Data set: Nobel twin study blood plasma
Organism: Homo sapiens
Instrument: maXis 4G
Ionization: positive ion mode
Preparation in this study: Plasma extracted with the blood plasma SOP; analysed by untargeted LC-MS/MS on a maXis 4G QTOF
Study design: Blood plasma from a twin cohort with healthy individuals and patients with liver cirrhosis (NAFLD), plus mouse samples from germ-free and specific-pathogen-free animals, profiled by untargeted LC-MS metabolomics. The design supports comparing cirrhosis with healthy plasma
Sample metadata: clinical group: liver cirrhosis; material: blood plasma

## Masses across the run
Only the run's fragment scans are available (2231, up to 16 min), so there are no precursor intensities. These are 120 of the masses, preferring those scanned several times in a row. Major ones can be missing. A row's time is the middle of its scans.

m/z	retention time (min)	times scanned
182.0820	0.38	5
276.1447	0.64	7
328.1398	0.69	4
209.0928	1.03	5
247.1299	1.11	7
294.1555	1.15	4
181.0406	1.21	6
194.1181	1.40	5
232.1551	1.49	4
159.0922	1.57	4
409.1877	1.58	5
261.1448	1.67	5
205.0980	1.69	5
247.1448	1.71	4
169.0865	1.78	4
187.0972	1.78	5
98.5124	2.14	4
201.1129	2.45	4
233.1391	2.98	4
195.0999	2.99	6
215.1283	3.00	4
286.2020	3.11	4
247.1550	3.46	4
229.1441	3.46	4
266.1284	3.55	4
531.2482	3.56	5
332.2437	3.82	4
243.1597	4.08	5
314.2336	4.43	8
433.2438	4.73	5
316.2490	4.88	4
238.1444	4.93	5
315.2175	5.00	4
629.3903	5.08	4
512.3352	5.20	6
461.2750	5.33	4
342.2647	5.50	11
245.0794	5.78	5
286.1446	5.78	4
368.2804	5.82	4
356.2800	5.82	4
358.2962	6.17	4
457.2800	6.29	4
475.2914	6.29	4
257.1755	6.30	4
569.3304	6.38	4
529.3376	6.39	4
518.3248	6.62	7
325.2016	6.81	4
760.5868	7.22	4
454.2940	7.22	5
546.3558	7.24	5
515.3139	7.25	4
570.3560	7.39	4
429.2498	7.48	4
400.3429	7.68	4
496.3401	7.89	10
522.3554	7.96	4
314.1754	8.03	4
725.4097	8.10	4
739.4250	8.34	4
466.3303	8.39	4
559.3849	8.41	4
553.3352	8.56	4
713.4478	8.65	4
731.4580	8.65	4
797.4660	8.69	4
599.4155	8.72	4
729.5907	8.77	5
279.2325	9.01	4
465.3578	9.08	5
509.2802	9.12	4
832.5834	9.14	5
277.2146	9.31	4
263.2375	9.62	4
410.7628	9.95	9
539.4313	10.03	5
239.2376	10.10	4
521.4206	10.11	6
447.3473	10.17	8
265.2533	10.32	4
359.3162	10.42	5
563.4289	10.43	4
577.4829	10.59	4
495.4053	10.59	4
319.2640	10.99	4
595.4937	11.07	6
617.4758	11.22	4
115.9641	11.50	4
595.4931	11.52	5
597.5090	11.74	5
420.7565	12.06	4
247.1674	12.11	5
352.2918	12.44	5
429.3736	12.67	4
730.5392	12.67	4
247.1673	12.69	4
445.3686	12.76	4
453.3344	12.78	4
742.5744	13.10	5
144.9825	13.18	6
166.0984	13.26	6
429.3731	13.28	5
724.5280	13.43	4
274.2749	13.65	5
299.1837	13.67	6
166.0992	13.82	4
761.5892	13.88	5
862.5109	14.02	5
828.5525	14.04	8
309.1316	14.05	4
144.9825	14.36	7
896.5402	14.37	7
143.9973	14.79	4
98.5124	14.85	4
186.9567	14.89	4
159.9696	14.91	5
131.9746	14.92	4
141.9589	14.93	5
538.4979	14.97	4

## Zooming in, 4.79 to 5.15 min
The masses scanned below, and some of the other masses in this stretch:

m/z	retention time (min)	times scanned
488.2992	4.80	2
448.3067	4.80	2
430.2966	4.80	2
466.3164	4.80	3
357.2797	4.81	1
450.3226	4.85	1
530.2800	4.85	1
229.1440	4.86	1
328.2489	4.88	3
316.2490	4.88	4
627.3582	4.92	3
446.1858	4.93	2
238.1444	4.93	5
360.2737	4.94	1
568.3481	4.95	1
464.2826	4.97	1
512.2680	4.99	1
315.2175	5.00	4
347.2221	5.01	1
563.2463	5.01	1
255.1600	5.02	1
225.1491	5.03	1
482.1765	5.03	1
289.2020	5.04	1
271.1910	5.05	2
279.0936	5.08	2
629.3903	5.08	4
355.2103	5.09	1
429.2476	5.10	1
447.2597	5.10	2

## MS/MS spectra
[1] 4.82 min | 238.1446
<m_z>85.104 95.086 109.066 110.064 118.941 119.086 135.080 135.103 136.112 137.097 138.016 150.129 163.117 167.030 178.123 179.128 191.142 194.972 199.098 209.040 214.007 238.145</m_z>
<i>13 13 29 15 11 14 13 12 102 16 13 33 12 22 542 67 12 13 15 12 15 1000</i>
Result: Likely formula C13H19NO3 ([M+H]+, ion C13H20NO3+). A better scan would help confirm this. Confidence 0.83.
Peaks: 136.112 C9H14N+; 150.129 C10H16N+ (loss of C3H4O3); 178.123 C11H16NO+ (loss of C2H4O2); 238.145 C13H20NO3+ precursor

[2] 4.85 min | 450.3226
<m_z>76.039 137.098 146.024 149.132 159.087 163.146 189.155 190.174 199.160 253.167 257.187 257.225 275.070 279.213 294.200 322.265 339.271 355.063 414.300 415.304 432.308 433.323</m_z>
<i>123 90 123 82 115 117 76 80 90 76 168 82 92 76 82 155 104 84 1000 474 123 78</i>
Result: Likely formula C26H43NO5 ([M+H]+, ion C26H44NO5+). Confidence 0.88. Likely class: Steroids and steroid derivatives.
Peaks: 76.039 C2H6NO2+; 322.265 C24H34+•; 339.271 C24H35O+; 414.300 C26H40NO3+ (loss of 2 H2O)

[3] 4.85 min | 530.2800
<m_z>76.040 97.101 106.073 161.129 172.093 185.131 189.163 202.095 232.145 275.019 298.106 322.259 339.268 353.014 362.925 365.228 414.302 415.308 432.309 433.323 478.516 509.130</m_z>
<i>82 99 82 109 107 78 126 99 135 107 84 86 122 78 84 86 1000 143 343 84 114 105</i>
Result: The ion is C26H44NO8S+.

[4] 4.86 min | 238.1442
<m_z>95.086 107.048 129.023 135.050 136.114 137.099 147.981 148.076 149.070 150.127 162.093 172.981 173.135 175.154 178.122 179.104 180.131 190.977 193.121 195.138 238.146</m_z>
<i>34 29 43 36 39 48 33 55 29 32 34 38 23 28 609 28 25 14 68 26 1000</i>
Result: Best ion formula, uncertain: C13H20NO3+. Confidence 0.74.
Peaks: 95.086 C7H11+; 148.076 C9H10NO+ (loss of C4H10O2); 150.127 C10H16N+ (loss of C3H4O3); 162.093 C10H12NO+ (loss of C3H8O2); 178.122 C11H16NO+ (loss of C2H4O2); 195.138 C12H19O2+ (loss of HNCO); 238.146 C13H20NO3+ precursor

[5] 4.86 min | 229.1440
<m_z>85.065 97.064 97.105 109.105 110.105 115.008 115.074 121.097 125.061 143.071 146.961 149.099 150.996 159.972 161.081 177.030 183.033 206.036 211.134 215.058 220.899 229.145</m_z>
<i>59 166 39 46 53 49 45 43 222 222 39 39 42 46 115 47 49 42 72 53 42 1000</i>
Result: Best ion formula, uncertain: C12H21O4+.

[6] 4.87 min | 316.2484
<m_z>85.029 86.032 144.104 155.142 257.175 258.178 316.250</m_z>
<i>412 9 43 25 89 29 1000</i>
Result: The ion is C17H34NO4+. Confidence 0.98. Likely class: Fatty Acyls. A better scan would help confirm this.
Peaks: 85.029 C4H5O2+; 257.175 C14H25O4+ (loss of C3H9N); 316.250 C17H34NO4+ precursor

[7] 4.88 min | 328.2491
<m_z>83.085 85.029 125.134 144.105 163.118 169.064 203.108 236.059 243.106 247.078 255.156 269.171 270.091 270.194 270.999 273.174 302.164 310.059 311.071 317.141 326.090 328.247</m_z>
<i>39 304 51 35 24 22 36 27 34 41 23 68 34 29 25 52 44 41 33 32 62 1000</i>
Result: By mass alone: 85.029 C4H5O2+, 83.085 C6H11+.

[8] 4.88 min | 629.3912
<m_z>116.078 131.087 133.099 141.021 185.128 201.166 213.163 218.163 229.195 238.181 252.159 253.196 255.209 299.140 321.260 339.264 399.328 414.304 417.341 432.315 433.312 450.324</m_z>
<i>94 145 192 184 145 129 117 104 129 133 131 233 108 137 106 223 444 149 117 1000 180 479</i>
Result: Best ion formula, uncertain: C33H57O11+. A better scan would help confirm this. Some main peaks are unassigned, so the spectrum may be mixed.

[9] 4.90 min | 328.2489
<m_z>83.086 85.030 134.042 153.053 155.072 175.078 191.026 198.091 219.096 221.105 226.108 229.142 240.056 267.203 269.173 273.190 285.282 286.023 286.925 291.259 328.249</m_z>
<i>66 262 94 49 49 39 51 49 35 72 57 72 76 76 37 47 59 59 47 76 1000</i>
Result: The ion is C18H34NO4+. A better scan would help confirm this.

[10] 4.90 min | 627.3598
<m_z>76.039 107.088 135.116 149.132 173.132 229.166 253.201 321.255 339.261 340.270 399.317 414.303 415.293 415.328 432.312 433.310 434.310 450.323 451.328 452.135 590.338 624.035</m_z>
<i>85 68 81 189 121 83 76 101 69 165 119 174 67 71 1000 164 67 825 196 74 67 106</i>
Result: Best ion formula, uncertain: C32H52NO11+. What was isolated is the M+1 isotope of that ion. Confidence 0.65.

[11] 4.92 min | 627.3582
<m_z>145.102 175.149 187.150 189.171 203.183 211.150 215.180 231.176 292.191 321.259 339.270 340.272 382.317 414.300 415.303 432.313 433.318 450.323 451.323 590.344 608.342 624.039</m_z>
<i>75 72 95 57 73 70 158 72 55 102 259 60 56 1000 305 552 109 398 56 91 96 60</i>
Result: Likely formula C32H51NO11 ([M+H]+, ion C32H52NO11+). Confidence 0.85. Likely class: Steroids and steroid derivatives. What was isolated is the M+1 isotope of that ion.

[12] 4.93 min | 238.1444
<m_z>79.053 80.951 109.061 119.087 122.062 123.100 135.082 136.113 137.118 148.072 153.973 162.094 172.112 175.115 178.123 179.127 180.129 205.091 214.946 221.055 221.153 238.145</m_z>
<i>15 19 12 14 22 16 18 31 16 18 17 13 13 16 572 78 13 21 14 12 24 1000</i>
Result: Likely formula C13H19NO3 ([M+H]+, ion C13H20NO3+). A better scan would help confirm this. Confidence 0.83.
Peaks: 136.113 C9H14N+; 178.123 C11H16NO+ (loss of C2H4O2); 238.145 C13H20NO3+ precursor

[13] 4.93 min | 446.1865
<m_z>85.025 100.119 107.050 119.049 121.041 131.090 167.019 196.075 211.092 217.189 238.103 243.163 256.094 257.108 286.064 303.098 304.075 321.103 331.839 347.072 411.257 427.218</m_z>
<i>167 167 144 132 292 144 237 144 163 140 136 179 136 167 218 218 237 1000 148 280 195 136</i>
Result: Likely formula C21H27N5O4S ([M+H]+, ion C21H28N5O4S+). Confidence 1.00. Likely class: Benzene and substituted derivatives.
Peaks: 107.050 C7H7O+; 119.049 C8H7O+; 121.041 C6H5N2O+; 238.103 C13H18O2S+•; 256.094 C16H16OS+•; 286.064 C14H12N3O2S+; 303.098 C13H13N5O4+•; 304.075 C14H14N3O3S+; 321.103 C14H17N4O3S+

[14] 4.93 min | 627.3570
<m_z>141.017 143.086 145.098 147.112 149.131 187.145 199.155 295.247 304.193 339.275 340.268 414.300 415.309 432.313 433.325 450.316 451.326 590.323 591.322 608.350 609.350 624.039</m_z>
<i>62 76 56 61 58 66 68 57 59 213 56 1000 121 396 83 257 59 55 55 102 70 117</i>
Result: Likely formula C32H51NO11 ([M+H]+, ion C32H52NO11+). What was isolated is the M+1 isotope of that ion. Confidence 0.78.

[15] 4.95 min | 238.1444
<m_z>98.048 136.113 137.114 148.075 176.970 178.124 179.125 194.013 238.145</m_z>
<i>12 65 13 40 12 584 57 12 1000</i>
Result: Likely formula C13H19NO3 ([M+H]+, ion C13H20NO3+). A better scan would help confirm this. Confidence 0.83.
Peaks: 136.113 C9H14N+; 178.124 C11H16NO+ (loss of C2H4O2); 238.145 C13H20NO3+ precursor

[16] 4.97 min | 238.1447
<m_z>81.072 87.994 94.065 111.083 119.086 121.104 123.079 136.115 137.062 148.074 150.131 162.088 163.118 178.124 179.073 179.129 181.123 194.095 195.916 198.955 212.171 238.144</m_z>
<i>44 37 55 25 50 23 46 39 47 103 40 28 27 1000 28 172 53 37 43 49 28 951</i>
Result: Likely formula C13H19NO3 ([M+H]+, ion C13H20NO3+). A better scan would help confirm this. Confidence 0.83.
Peaks: 94.065 C6H8N+; 119.086 C9H11+; 178.124 C11H16NO+ (loss of C2H4O2); 181.123 C11H17O2+ (loss of C2H3NO); 238.144 C13H20NO3+ precursor

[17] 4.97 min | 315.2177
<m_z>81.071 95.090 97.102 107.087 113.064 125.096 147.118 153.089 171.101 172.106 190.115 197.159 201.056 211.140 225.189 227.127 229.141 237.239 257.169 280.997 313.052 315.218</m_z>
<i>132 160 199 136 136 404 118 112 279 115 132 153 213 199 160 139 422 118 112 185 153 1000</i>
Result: Best ion formula, uncertain: C17H31O5+. The call may need more than this one scan.

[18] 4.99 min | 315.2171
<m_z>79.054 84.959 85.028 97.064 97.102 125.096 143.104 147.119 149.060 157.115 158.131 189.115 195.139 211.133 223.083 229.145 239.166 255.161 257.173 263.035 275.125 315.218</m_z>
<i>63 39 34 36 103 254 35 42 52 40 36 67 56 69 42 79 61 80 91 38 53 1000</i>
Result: Best ion formula, uncertain: C17H31O5+. Confidence 0.53.
Peaks: 79.054 C6H7+; 85.028 C4H5O2+; 97.064 C6H9O+; 97.102 C7H13+; 125.096 C8H13O+; 149.060 C9H9O2+; 195.139 C12H19O2+; 211.133 C12H19O3+; 229.145 C12H21O4+ (loss of C5H10O); 239.166 C14H23O3+ (loss of C3H8O2); 255.161 C14H23O4+ (loss of C3H8O)

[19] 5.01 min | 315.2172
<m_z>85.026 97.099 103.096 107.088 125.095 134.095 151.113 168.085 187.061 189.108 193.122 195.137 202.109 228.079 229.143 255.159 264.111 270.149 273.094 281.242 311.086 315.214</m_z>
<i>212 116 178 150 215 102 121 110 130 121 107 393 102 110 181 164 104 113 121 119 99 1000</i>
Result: Unknown.

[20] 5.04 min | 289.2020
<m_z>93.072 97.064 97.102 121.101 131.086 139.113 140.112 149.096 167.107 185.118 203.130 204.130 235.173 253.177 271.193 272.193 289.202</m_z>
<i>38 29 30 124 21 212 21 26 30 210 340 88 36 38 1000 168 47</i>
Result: Likely formula C15H28O5 ([M+H]+, ion C15H29O5+). Confidence 0.96.
Peaks: 121.101 C9H13+; 139.113 C9H15O+; 185.118 C10H17O3+; 271.193 C15H27O4+ (loss of H2O); 289.202 C15H29O5+ precursor
Chance of each structure for C15H28O5 [M+H]+: neopentyl glycol sebacate, CC(C)(CO)COC(=O)CCCCCCCCC(=O)O (0.50); 10-(5-hydroxypentoxy)-10-oxodecanoic acid, O=C(O)CCCCCCCCC(=O)OCCCCCO (0.04); 10-(4-hydroxypentoxy)-10-oxodecanoic acid, CC(O)CCCOC(=O)CCCCCCCCC(=O)O (0.04); not listed (0.42)

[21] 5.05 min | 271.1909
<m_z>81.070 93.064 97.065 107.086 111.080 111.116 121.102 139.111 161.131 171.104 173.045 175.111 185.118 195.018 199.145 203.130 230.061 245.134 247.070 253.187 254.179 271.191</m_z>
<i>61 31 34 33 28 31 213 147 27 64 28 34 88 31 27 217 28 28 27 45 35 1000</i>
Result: Elutes with scan 20, and together they fit one molecule, C15H28O5, as [M+H]+ there and [M+H-H2O]+ here. The ion is then C15H27O4+.

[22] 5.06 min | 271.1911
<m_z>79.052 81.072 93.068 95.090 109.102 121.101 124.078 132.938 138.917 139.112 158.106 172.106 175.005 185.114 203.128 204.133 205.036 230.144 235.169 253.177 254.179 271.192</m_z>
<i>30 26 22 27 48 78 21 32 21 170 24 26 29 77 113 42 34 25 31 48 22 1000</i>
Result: Elutes with scan 20, and together they fit one molecule, C15H28O5, as [M+H]+ there and [M+H-H2O]+ here. That would make the ion C15H27O4+.

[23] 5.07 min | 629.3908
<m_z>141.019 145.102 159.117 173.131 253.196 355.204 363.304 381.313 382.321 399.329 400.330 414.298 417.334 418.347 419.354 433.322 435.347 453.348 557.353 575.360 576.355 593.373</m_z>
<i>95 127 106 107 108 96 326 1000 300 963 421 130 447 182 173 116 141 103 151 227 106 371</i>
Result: Likely formula C33H56O11 ([M+H]+, ion C33H57O11+).

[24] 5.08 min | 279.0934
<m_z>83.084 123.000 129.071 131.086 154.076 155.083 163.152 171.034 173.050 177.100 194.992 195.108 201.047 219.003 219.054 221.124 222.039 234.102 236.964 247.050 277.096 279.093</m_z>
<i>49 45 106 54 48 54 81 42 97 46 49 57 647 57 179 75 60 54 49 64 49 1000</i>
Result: Tentatively Triphenylphosphine oxide, O=P(c1ccccc1)(c1ccccc1)c1ccccc1 (C18H15OP, [M+H]+). Confidence 0.56. Likely class: Benzene and substituted derivatives.
Peaks: 123.000 C6H4OP+; 201.047 C12H10OP+ (loss of C6H6); 279.093 C18H16OP+ precursor
Chance of each structure for C18H15OP [M+H]+: Triphenylphosphine oxide, O=P(c1ccccc1)(c1ccccc1)c1ccccc1 (0.56); not listed (0.44)

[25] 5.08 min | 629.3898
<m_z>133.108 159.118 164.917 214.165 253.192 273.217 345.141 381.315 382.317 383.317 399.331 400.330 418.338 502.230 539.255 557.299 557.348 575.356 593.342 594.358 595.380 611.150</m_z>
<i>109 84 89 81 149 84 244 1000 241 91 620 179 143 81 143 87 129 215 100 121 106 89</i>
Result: Best ion formula, uncertain: C33H57O11+. A better scan would help confirm this.

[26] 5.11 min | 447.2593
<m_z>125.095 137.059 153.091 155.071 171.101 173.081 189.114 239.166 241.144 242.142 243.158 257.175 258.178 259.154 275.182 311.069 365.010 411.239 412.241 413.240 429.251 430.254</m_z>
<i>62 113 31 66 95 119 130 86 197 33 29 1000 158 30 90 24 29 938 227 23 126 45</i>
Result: Precursor loses H2O to 429.251, 2 H2O to 411.239. By mass alone: 155.071 C8H11O3+.

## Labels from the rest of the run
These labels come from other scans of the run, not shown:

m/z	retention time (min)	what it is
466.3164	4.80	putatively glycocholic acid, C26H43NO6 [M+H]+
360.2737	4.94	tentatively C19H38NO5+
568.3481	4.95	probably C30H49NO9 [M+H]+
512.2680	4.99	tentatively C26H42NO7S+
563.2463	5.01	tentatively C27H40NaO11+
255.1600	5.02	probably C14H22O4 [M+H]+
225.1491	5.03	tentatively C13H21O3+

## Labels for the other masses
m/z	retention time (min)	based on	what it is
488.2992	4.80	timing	probably [M+Na]+ of the molecule that gives 466.3164 (putatively glycocholic acid)
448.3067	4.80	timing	probably [M+H-H2O]+ of the molecule that gives 466.3164 (putatively glycocholic acid)
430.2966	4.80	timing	probably [M+H-2H2O]+ of the molecule that gives 466.3164 (putatively glycocholic acid)
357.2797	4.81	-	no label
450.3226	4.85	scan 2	probably C26H43NO5 [M+H]+
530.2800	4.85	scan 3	probably C26H44NO8S+
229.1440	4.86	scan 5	tentatively C12H21O4+
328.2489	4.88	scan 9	probably C18H34NO4+
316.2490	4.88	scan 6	probably C17H34NO4+
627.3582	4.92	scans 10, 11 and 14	perhaps an isotope peak of C32H52NO11+
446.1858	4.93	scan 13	probably C21H27N5O4S [M+H]+
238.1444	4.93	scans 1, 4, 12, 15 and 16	probably C13H19NO3 [M+H]+
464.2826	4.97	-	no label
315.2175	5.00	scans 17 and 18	tentatively C17H31O5+
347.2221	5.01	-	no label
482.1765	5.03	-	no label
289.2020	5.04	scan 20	probably C15H28O5 [M+H]+
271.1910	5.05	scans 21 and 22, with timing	probably [M+H-H2O]+ of the molecule that gives 289.2020 (C15H28O5)
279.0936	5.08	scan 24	tentatively Triphenylphosphine oxide, C18H15OP [M+H]+, usually a lab contaminant
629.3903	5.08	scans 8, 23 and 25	probably C33H56O11 [M+H]+
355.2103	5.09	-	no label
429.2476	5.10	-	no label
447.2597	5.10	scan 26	no label

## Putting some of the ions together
- At 4.80 min, 4 masses probably come from one molecule, putatively glycocholic acid (C26H43NO6): 466.3164 [M+H]+, 488.2992 [M+Na]+, 448.3067 [M+H-H2O]+ and 430.2966 [M+H-2H2O]+.
- At 5.04 min, 2 masses probably come from one molecule, C15H28O5: 289.2020 [M+H]+ and 271.1910 [M+H-H2O]+.